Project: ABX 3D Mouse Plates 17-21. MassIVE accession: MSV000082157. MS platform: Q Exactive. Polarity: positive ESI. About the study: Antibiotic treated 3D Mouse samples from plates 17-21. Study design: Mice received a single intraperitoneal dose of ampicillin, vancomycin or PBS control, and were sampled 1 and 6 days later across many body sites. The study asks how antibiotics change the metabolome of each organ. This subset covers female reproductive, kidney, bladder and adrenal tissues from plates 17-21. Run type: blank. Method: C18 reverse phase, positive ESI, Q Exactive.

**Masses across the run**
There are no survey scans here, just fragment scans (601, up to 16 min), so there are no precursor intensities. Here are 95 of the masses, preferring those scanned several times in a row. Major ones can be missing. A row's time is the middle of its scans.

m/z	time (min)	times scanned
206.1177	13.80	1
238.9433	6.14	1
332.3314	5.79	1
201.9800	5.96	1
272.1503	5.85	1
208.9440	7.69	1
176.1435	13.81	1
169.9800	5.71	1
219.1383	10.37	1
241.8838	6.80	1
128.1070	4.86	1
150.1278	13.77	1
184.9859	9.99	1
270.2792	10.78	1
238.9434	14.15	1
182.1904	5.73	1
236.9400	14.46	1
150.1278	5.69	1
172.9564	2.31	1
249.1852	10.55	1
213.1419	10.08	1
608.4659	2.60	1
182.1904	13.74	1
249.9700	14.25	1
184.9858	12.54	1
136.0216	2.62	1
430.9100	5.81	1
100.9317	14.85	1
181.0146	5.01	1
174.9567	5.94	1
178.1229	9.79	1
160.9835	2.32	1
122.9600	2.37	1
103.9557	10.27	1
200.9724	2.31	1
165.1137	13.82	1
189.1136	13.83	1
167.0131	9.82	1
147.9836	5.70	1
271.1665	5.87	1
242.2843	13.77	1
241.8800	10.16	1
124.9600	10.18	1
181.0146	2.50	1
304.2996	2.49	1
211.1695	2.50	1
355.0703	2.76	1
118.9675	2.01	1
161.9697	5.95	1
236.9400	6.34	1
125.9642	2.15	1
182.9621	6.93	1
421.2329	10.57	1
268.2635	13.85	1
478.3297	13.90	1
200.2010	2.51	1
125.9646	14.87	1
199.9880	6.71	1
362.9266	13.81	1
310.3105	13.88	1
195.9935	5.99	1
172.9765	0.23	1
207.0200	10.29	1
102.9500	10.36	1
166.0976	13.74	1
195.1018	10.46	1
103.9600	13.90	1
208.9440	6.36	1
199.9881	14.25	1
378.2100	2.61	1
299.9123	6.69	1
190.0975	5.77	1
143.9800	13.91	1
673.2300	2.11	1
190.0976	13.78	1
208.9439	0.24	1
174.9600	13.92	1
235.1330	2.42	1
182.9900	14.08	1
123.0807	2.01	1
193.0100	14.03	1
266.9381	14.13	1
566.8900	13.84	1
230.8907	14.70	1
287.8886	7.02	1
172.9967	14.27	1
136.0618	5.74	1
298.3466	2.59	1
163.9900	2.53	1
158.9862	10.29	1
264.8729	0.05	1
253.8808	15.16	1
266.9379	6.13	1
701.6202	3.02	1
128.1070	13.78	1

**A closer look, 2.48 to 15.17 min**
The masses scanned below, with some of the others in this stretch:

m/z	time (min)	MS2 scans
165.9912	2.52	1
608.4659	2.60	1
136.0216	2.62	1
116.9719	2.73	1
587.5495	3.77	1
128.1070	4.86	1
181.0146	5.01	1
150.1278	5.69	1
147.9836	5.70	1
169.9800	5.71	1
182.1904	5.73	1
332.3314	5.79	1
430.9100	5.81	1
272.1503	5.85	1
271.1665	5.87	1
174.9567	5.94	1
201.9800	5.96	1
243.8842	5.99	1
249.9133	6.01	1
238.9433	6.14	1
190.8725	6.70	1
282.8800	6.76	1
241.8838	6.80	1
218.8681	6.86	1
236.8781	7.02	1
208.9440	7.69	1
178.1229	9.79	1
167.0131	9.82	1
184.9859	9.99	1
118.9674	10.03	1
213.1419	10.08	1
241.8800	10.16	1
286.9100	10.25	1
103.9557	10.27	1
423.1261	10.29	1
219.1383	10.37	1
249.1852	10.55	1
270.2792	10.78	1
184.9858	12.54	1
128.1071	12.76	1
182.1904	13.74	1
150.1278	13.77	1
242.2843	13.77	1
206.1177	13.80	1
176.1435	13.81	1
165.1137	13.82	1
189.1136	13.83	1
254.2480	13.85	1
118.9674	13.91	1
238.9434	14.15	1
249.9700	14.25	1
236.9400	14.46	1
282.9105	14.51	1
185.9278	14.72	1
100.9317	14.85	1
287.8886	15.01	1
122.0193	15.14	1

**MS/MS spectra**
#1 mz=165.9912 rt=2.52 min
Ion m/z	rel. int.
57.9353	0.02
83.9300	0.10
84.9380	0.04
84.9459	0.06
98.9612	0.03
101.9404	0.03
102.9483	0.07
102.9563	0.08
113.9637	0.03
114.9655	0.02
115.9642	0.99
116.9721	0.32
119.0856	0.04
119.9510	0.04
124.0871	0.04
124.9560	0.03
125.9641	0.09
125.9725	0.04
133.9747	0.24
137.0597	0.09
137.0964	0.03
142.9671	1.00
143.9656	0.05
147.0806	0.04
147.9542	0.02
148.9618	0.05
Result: Reads as inorganic or metal-containing ion.

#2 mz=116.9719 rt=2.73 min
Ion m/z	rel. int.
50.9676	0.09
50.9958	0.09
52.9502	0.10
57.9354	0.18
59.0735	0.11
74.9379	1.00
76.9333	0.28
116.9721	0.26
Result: Reads as inorganic or metal-containing ion.

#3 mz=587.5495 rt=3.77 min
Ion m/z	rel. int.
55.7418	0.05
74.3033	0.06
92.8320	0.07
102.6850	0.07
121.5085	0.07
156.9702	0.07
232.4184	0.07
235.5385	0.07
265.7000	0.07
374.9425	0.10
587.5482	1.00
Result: The ion is C36H72N2NaO2+. Another ion of the same compound would help confirm this.

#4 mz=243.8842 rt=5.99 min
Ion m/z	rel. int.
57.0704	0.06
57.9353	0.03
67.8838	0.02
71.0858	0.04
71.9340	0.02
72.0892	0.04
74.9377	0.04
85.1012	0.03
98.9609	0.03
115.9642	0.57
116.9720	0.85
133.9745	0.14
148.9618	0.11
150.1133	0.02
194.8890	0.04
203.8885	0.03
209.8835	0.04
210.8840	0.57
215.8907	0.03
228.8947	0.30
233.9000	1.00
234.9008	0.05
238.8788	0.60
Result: Reads as inorganic or metal-containing ion.

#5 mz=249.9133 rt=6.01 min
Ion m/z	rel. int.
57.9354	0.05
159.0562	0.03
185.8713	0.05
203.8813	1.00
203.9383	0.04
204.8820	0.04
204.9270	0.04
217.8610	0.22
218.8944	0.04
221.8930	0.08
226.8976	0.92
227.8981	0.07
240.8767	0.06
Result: Reads as inorganic or metal-containing ion.

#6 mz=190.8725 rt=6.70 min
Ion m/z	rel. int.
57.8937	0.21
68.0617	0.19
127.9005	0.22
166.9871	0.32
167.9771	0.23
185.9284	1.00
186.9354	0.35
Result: Reads as inorganic or metal-containing ion.

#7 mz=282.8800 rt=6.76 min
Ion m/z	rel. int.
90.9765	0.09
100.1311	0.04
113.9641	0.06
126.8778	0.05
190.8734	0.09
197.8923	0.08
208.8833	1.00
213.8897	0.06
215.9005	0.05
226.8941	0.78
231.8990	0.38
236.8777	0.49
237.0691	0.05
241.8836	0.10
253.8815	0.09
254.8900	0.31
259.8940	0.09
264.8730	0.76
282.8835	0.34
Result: Reads as inorganic or metal-containing ion.

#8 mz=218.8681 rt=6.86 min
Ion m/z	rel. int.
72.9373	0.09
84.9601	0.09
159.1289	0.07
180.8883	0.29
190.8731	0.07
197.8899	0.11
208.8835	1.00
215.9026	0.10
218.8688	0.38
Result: Reads as inorganic or metal-containing ion.

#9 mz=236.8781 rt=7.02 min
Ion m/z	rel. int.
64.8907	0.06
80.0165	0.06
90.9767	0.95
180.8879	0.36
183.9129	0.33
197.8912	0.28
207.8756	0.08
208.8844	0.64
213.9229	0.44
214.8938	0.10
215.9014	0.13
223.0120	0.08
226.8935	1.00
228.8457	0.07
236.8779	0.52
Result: Reads as inorganic or metal-containing ion.

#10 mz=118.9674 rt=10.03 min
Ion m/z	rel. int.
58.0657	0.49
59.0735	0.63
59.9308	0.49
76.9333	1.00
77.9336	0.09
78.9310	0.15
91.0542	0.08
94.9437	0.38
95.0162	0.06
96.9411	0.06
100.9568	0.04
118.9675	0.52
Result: Reads as inorganic or metal-containing ion.

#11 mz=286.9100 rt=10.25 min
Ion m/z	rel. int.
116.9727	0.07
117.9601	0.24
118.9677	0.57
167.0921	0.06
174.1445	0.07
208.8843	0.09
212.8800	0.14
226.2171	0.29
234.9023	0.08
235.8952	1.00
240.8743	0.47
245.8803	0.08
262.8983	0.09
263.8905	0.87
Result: Reads as inorganic or metal-containing ion.

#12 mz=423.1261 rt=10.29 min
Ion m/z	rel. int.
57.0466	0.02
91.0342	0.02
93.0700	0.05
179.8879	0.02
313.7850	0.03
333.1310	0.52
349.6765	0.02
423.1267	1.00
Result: Best ion formula, uncertain: C18H24NaO10+. Class: Carboxylic acids and derivatives.
Candidates for C18H24O10 [M+Na]+, with the chance of each: CC(=O)OC(CC(C)OC(=O)C(=O)O)CC(CC1CC=CC(=O)O1)OC(C)=O (in silico), p=10%; CC(=O)OC(C)CC(CC(CC1CC=CC(=O)O1)OC(C)=O)OC(=O)C(=O)O (in silico), p=4%; none of these, p=86%
Fragment ions: 423.1267 C18H24NaO10+ precursor; 333.1310 C16H22NaO6+ (loss of C2H2O4); 93.0700 C7H9+

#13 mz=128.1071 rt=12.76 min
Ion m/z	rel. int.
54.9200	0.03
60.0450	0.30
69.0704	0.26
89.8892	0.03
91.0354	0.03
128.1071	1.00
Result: Ion C7H14NO+, likely [M+H]+ of C7H13NO; structure open.
Fragment ions: 128.1071 C7H14NO+ precursor; 69.0704 C5H9+ (loss of C2H5NO); 60.0450 C2H6NO+ (loss of C5H8)

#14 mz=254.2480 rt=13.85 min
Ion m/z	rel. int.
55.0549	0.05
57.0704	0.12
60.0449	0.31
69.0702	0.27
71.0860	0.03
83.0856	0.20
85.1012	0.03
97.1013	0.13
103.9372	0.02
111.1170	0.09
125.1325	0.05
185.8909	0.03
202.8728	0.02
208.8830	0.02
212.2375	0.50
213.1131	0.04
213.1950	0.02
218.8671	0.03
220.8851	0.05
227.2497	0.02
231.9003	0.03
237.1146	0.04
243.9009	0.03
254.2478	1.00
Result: Ion C16H32NO+, likely [M+H]+ of C16H31NO; structure open.
Fragment ions: 254.2478 C16H32NO+ precursor; 212.2375 C14H30N+ (loss of C2H2O); 125.1325 C9H17+; 111.1170 C8H15+; 97.1013 C7H13+; 85.1012 C6H13+; 83.0856 C6H11+; 71.0860 C5H11+; 69.0702 C5H9+; 60.0449 C2H6NO+; 57.0704 C4H9+; 55.0549 C4H7+

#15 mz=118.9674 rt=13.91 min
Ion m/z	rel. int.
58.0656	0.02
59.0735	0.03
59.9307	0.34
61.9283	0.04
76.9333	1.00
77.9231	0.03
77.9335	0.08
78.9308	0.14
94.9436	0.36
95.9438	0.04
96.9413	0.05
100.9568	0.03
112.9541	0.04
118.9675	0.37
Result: Reads as inorganic or metal-containing ion.

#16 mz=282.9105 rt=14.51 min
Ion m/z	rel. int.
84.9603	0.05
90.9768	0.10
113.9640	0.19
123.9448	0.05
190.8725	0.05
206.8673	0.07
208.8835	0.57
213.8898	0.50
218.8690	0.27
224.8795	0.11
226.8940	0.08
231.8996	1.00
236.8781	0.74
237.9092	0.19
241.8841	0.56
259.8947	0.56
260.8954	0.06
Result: Reads as inorganic or metal-containing ion.

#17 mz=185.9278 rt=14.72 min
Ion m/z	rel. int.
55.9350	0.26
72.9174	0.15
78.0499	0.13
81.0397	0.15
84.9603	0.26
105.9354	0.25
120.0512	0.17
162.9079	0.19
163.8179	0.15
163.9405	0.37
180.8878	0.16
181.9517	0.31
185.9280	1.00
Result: Reads as inorganic or metal-containing ion.

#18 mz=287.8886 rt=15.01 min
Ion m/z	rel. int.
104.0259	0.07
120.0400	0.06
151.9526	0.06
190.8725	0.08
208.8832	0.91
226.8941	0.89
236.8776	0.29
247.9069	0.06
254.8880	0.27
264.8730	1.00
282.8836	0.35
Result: Reads as inorganic or metal-containing ion.

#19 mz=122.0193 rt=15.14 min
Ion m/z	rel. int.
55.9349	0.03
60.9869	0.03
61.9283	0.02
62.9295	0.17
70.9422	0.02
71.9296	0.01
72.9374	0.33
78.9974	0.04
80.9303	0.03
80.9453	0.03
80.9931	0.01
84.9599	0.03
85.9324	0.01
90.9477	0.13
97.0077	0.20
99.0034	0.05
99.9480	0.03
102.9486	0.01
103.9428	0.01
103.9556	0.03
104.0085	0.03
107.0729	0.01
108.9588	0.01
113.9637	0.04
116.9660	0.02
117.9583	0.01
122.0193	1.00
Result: Reads as inorganic or metal-containing ion. This scan alone may not settle the call.

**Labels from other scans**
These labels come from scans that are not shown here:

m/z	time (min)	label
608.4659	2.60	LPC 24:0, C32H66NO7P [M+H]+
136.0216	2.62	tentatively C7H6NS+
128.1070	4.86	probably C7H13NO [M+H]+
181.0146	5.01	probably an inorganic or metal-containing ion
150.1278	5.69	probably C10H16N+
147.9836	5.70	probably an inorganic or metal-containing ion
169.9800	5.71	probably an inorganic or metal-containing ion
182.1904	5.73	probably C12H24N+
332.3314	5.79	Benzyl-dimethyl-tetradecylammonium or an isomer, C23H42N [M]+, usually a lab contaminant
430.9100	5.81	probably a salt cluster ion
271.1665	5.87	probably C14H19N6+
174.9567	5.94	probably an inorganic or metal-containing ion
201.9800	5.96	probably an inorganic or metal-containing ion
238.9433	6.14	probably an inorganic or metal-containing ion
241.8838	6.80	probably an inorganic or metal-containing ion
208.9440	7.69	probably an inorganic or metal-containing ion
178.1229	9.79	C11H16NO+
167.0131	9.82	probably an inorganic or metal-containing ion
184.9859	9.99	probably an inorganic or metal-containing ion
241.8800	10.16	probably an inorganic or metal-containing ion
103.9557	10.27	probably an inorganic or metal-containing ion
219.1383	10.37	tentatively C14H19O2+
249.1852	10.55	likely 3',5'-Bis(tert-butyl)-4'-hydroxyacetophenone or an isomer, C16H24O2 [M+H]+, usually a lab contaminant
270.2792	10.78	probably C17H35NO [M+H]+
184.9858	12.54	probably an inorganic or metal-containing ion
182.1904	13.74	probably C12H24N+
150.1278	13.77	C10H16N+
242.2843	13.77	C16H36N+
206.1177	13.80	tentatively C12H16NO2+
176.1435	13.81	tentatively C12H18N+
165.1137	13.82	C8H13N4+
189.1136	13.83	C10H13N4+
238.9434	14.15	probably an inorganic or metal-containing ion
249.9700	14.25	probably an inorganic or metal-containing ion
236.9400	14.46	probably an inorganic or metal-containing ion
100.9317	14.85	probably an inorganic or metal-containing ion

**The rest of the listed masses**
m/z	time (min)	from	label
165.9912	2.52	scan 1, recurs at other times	probably an inorganic or metal-containing ion (perhaps background, or a peak's tail)
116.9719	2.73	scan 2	probably an inorganic or metal-containing ion
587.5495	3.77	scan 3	probably C36H72N2NaO2+
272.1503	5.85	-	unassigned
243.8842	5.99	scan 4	probably an inorganic or metal-containing ion
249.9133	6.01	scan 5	probably an inorganic or metal-containing ion
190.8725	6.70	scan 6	probably an inorganic or metal-containing ion
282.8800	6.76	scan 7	probably an inorganic or metal-containing ion
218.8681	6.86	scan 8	probably an inorganic or metal-containing ion
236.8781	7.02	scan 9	probably an inorganic or metal-containing ion
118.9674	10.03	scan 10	probably an inorganic or metal-containing ion
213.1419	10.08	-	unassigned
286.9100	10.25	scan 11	probably an inorganic or metal-containing ion
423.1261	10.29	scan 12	tentatively C18H24NaO10+
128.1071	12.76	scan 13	probably C7H13NO [M+H]+
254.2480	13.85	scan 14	probably C16H31NO [M+H]+
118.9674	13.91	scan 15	probably an inorganic or metal-containing ion
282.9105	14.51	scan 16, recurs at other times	probably an inorganic or metal-containing ion (perhaps background, or a peak's tail)
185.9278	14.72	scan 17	probably an inorganic or metal-containing ion
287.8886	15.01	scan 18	probably an inorganic or metal-containing ion
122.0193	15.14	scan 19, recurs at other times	probably an inorganic or metal-containing ion (perhaps background, or a peak's tail)